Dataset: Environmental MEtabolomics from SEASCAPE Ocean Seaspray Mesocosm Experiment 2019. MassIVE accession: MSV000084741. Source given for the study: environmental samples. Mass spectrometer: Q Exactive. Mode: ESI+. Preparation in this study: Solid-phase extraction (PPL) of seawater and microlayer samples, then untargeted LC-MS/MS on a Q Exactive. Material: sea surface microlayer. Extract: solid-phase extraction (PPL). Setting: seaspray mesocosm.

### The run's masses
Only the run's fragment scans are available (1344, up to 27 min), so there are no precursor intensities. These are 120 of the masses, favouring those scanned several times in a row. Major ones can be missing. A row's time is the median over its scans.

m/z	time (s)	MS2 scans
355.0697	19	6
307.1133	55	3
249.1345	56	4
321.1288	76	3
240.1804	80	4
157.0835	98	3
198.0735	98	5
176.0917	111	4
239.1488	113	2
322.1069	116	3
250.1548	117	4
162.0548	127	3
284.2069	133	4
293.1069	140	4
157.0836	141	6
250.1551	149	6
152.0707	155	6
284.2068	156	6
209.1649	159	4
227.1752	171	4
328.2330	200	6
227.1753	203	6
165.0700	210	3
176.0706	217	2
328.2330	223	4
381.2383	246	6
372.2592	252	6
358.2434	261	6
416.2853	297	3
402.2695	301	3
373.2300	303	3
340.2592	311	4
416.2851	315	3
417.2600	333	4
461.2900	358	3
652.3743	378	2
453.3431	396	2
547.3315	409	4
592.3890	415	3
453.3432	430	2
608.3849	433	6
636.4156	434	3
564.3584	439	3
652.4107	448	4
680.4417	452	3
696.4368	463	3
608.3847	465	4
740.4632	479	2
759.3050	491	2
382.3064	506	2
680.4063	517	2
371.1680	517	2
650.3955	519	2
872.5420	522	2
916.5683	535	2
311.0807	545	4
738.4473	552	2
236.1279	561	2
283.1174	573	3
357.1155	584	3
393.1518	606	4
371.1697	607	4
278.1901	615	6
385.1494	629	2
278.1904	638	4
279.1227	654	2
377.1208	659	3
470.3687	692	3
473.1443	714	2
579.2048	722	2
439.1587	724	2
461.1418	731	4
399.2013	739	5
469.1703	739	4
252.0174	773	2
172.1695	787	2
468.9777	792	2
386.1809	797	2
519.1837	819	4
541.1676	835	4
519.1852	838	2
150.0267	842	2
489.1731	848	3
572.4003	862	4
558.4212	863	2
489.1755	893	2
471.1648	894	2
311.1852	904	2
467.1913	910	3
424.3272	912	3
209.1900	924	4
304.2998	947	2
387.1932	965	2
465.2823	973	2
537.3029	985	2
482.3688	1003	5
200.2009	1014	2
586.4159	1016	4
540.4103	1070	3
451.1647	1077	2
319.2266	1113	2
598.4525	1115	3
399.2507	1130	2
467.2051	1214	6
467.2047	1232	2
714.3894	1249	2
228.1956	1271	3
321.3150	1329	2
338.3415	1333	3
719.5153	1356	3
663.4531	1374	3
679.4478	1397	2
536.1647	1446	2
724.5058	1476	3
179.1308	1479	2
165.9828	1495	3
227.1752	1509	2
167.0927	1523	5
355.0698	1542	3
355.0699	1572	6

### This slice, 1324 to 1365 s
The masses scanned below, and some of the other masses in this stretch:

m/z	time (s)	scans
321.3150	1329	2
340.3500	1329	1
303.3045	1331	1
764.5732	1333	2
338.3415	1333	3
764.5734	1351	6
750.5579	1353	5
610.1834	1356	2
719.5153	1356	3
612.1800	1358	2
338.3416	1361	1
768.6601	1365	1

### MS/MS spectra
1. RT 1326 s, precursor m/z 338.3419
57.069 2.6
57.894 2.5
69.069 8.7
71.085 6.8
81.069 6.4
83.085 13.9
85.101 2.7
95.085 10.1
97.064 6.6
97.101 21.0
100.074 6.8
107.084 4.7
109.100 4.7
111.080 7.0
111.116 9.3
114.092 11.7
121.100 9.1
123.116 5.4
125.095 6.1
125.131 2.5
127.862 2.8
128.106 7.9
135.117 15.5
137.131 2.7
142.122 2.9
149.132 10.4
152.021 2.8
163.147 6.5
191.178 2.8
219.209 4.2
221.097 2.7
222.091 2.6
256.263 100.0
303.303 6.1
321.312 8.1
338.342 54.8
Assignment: Tentatively the lipid FA 22:1 amide (C22H43NO, [M+H]+). A better scan would help confirm this. Estimated probability 0.56.
Peaks:
  m/z 338.342 C22H44NO+ (precursor)
  m/z 256.263 C16H34NO+ (loss of C6H10)
  m/z 149.132 C11H17+
  m/z 135.117 C10H15+
  m/z 128.106 C7H14NO+
  m/z 125.095 C8H13O+
  m/z 123.116 C9H15+
  m/z 121.100 C9H13+
  m/z 114.092 C6H12NO+
  m/z 111.116 C8H15+
  m/z 111.080 C7H11O+
  m/z 109.100 C8H13+
  m/z 107.084 C8H11+
  m/z 97.101 C7H13+
  m/z 97.064 C6H9O+
  m/z 95.085 C7H11+
  m/z 83.085 C6H11+
  m/z 81.069 C6H9+
  m/z 71.085 C5H11+
  m/z 69.069 C5H9+

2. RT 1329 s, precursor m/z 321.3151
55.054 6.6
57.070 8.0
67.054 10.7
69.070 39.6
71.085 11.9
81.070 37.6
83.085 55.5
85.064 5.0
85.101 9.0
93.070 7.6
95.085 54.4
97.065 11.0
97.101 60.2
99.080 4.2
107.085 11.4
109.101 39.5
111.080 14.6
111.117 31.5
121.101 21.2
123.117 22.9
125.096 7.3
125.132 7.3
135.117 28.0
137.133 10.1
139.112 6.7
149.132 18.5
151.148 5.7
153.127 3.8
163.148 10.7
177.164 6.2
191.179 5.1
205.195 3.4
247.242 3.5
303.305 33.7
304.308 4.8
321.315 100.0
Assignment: Comes out with scan 1, and together they fit one molecule, C22H43NO, as [M+H]+ there and [M+H-NH3]+ here. The ion is then C22H41O+.
Peaks:
  m/z 321.315 C22H41O+ (precursor)
  m/z 303.305 C22H39+ (loss of H2O)
  m/z 247.242 C18H31+ (loss of C4H10O)
  m/z 205.195 C15H25+ (loss of C7H16O)
  m/z 191.179 C14H23+ (loss of C8H18O)
  m/z 177.164 C13H21+ (loss of C9H20O)
  m/z 163.148 C12H19+ (loss of C10H22O)
  m/z 153.127 C10H17O+ (loss of C12H24)
  m/z 151.148 C11H19+ (loss of C11H22O)
  m/z 149.132 C11H17+ (loss of C11H24O)
  m/z 139.112 C9H15O+ (loss of C13H26)
  m/z 137.133 C10H17+ (loss of C12H24O)
  m/z 135.117 C10H15+ (loss of C12H26O)
  m/z 125.132 C9H17+ (loss of C13H24O)
  m/z 125.096 C8H13O+ (loss of C14H28)
  m/z 123.117 C9H15+ (loss of C13H26O)
  m/z 121.101 C9H13+
  m/z 111.117 C8H15+
  m/z 111.080 C7H11O+
  m/z 109.101 C8H13+
  m/z 107.085 C8H11+
  m/z 99.080 C6H11O+
  m/z 97.101 C7H13+
  m/z 97.065 C6H9O+
  m/z 95.085 C7H11+
  m/z 93.070 C7H9+
  m/z 85.101 C6H13+
  m/z 85.064 C5H9O+
  m/z 83.085 C6H11+
  m/z 81.070 C6H9+
  m/z 71.085 C5H11+
  m/z 69.070 C5H9+
  m/z 67.054 C5H7+
  m/z 57.070 C4H9+
  m/z 55.054 C4H7+

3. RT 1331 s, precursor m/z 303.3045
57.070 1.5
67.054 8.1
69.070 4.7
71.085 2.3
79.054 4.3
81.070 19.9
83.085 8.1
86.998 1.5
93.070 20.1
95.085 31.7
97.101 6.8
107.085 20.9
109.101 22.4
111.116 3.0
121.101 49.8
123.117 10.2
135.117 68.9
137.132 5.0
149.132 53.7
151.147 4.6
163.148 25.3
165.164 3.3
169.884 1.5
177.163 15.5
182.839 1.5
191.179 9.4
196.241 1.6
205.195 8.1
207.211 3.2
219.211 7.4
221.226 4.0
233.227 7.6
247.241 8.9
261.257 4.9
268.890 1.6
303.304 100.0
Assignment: The ion is C22H39+. Estimated probability 1.00.
Chance of each structure for C22H38 [M+H]+:
  0.11 CCC=CCC=CCC=CCC=CCCCCCCCCC (in silico)
  0.89 other
Peaks:
  m/z 303.304 C22H39+ (precursor)
  m/z 261.257 C19H33+ (loss of C3H6)
  m/z 247.241 C18H31+ (loss of C4H8)
  m/z 233.227 C17H29+ (loss of C5H10)
  m/z 221.226 C16H29+ (loss of C6H10)
  m/z 219.211 C16H27+ (loss of C6H12)
  m/z 207.211 C15H27+ (loss of C7H12)
  m/z 205.195 C15H25+ (loss of C7H14)
  m/z 191.179 C14H23+ (loss of C8H16)
  m/z 177.163 C13H21+ (loss of C9H18)
  m/z 165.164 C12H21+ (loss of C10H18)
  m/z 163.148 C12H19+ (loss of C10H20)
  m/z 151.147 C11H19+ (loss of C11H20)
  m/z 149.132 C11H17+ (loss of C11H22)
  m/z 137.132 C10H17+ (loss of C12H22)
  m/z 135.117 C10H15+ (loss of C12H24)
  m/z 123.117 C9H15+ (loss of C13H24)
  m/z 121.101 C9H13+ (loss of C13H26)
  m/z 111.116 C8H15+ (loss of C14H24)
  m/z 109.101 C8H13+ (loss of C14H26)
  m/z 107.085 C8H11+ (loss of C14H28)
  m/z 97.101 C7H13+
  m/z 95.085 C7H11+
  m/z 93.070 C7H9+
  m/z 83.085 C6H11+
  m/z 81.070 C6H9+
  m/z 79.054 C6H7+
  m/z 69.070 C5H9+
  m/z 67.054 C5H7+

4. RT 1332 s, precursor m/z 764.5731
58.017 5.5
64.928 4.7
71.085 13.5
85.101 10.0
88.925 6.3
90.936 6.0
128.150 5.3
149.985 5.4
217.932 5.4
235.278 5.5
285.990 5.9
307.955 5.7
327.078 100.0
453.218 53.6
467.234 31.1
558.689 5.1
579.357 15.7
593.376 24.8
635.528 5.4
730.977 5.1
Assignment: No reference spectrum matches. Formula: undetermined. Fragments with one fitting formula: 85.101 C6H13+, 71.085 C5H11+.

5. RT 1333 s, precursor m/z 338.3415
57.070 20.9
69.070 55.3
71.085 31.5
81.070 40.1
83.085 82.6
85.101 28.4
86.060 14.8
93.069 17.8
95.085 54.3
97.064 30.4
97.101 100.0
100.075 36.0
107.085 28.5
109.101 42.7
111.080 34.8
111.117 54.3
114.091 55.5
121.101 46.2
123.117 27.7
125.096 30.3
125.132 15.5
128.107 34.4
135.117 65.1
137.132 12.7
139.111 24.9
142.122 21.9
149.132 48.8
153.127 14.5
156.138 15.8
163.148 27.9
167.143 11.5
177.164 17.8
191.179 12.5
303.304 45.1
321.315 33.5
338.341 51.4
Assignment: Likely formula C22H43NO ([M+H]+, ion C22H44NO+). Estimated probability 0.96.
Peaks:
  m/z 338.341 C22H44NO+ (precursor)
  m/z 321.315 C22H41O+ (loss of NH3)
  m/z 303.304 C22H39+ (loss of H2O + NH3)
  m/z 177.164 C13H21+
  m/z 167.143 C11H19O+ (loss of C11H25N)
  m/z 163.148 C12H19+
  m/z 156.138 C9H18NO+ (loss of C13H26)
  m/z 153.127 C10H17O+ (loss of C12H27N)
  m/z 149.132 C11H17+
  m/z 142.122 C8H16NO+ (loss of C14H28)
  m/z 139.111 C9H15O+ (loss of C13H29N)
  m/z 137.132 C10H17+
  m/z 135.117 C10H15+
  m/z 128.107 C7H14NO+
  m/z 125.132 C9H17+
  m/z 125.096 C8H13O+
  m/z 123.117 C9H15+
  m/z 121.101 C9H13+
  m/z 114.091 C6H12NO+
  m/z 111.117 C8H15+
  m/z 111.080 C7H11O+
  m/z 109.101 C8H13+
  m/z 107.085 C8H11+
  m/z 100.075 C5H10NO+
  m/z 97.101 C7H13+
  m/z 97.064 C6H9O+
  m/z 95.085 C7H11+
  m/z 93.069 C7H9+
  m/z 86.060 C4H8NO+
  m/z 85.101 C6H13+
  m/z 83.085 C6H11+
  m/z 81.070 C6H9+
  m/z 71.085 C5H11+
  m/z 69.070 C5H9+
  m/z 57.070 C4H9+

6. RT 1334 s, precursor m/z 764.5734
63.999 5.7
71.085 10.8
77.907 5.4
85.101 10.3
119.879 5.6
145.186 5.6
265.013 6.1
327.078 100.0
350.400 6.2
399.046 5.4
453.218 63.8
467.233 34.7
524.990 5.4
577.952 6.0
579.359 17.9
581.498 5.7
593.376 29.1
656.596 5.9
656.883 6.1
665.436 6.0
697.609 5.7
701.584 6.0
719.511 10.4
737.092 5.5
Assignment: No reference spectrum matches. Formula: undetermined. Fragments with one fitting formula: 85.101 C6H13+, 71.085 C5H11+.

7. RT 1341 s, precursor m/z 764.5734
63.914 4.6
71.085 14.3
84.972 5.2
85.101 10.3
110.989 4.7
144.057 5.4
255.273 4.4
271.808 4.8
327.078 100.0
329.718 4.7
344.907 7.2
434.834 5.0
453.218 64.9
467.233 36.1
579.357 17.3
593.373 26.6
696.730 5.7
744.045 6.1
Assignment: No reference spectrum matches. Formula: undetermined. Fragments with one fitting formula: 85.101 C6H13+, 71.085 C5H11+.

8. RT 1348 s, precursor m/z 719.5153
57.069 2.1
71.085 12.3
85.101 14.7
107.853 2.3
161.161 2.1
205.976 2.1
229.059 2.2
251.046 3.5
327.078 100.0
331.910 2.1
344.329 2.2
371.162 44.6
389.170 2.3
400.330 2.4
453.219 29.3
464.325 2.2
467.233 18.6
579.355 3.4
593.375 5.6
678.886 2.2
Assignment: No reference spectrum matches. Formula: undetermined. Fragments with one fitting formula: 85.101 C6H13+, 71.085 C5H11+.

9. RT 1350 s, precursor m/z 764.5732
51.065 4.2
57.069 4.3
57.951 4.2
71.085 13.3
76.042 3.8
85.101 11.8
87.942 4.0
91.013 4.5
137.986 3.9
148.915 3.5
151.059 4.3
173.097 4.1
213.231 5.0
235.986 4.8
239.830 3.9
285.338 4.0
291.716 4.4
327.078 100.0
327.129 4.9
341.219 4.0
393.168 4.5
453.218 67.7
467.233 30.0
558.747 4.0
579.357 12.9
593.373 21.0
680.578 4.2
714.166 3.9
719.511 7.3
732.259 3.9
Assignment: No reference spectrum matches. Formula: undetermined. Fragments with one fitting formula: 85.101 C6H13+, 71.085 C5H11+.

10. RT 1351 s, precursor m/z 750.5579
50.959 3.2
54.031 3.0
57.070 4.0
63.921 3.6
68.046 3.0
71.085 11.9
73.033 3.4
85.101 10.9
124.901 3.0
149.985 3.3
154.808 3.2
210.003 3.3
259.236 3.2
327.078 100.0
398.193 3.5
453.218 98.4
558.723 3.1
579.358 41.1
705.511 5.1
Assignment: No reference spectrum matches. Formula: undetermined. Fragments with one fitting formula: 85.101 C6H13+, 71.085 C5H11+.

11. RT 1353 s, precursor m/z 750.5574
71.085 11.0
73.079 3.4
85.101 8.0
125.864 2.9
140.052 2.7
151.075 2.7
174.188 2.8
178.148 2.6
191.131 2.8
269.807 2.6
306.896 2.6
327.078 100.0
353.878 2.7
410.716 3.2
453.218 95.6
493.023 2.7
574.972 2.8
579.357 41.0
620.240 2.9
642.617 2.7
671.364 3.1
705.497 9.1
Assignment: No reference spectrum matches. Formula candidates: C47H77NO4P+ 0.13. Fragments with one fitting formula: 85.101 C6H13+, 71.085 C5H11+.

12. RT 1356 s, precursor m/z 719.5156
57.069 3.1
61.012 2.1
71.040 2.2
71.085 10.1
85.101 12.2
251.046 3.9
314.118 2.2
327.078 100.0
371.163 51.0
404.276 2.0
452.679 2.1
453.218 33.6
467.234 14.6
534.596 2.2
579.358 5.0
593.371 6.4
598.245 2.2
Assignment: Best ion formula, uncertain: C46H72O4P+. A better scan would help confirm this. Estimated probability 0.70.
Peaks:
  m/z 579.358 C36H52O4P+ (loss of C10H20)
  m/z 467.234 C28H36O4P+
  m/z 453.218 C27H34O4P+
  m/z 327.078 C18H16O4P+
  m/z 85.101 C6H13+
  m/z 71.085 C5H11+

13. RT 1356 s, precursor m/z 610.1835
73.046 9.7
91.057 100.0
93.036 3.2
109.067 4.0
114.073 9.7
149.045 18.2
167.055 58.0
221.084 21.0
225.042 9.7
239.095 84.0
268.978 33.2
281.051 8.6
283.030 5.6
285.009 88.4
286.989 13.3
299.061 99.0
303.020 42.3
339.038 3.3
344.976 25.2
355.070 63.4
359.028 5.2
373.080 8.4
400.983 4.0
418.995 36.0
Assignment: Likely siloxane background ion. Estimated probability 0.95.

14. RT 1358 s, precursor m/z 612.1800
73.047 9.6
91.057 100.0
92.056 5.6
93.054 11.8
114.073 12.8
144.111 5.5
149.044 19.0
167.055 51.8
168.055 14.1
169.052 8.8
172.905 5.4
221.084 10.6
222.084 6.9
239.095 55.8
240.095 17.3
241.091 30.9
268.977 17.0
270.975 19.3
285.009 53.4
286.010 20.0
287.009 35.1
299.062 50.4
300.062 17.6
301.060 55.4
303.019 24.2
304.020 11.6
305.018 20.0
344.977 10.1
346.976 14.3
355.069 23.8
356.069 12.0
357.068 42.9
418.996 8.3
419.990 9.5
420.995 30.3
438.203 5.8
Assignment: Likely siloxane background ion. A better scan would help confirm this. Estimated probability 0.93.

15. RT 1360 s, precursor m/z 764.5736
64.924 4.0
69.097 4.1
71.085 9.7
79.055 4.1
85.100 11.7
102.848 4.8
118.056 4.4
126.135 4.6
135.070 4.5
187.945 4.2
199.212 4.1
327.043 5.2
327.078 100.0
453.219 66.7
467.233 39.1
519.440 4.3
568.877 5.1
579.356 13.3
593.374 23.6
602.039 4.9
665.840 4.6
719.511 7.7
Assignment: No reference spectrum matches. Formula: undetermined. Fragments with one fitting formula: 85.100 C6H13+, 71.085 C5H11+.

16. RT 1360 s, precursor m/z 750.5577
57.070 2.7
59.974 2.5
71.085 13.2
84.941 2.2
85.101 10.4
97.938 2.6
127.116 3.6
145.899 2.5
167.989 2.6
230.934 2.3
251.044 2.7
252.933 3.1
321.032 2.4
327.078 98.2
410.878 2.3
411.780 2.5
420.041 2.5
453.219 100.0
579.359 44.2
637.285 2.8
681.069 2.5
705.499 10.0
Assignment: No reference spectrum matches. Formula candidates: C47H77NO4P+ 0.15. Mass differences fit C2H7N to 705.499. Fragments with one fitting formula: 85.101 C6H13+, 71.085 C5H11+.

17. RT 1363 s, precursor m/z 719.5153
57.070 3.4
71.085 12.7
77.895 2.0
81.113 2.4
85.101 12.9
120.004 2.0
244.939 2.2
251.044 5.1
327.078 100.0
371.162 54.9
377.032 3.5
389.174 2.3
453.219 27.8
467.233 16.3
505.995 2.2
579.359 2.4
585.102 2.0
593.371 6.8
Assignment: Best ion formula, uncertain: C46H72O4P+. A better scan would help confirm this. Estimated probability 0.72.
Peaks:
  m/z 467.233 C28H36O4P+
  m/z 453.219 C27H34O4P+
  m/z 327.078 C18H16O4P+
  m/z 85.101 C6H13+
  m/z 71.085 C5H11+

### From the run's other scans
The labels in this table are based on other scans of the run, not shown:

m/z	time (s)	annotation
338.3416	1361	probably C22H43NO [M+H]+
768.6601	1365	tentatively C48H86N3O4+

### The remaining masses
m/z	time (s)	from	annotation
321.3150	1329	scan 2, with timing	probably [M+H-NH3]+ of the molecule that gives 338.3415 (tentatively FA 22:1 amide), usually a lab contaminant
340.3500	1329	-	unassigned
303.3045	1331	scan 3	C22H39+
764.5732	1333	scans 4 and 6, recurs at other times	unassigned (perhaps background, or a peak's tail)
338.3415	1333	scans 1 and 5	tentatively FA 22:1 amide, C22H43NO [M+H]+, usually a lab contaminant
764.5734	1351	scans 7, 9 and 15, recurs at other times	unassigned (perhaps background, or a peak's tail)
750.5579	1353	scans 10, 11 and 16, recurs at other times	unassigned (perhaps background, or a peak's tail)
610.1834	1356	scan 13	probably a siloxane background ion
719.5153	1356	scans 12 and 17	tentatively C46H72O4P+
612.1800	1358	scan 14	probably a siloxane background ion

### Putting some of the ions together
- At 1333 s, 2 masses probably come from one molecule, tentatively FA 22:1 amide (C22H43NO), usually a lab contaminant: 338.3415 [M+H]+ and 321.3150 [M+H-NH3]+.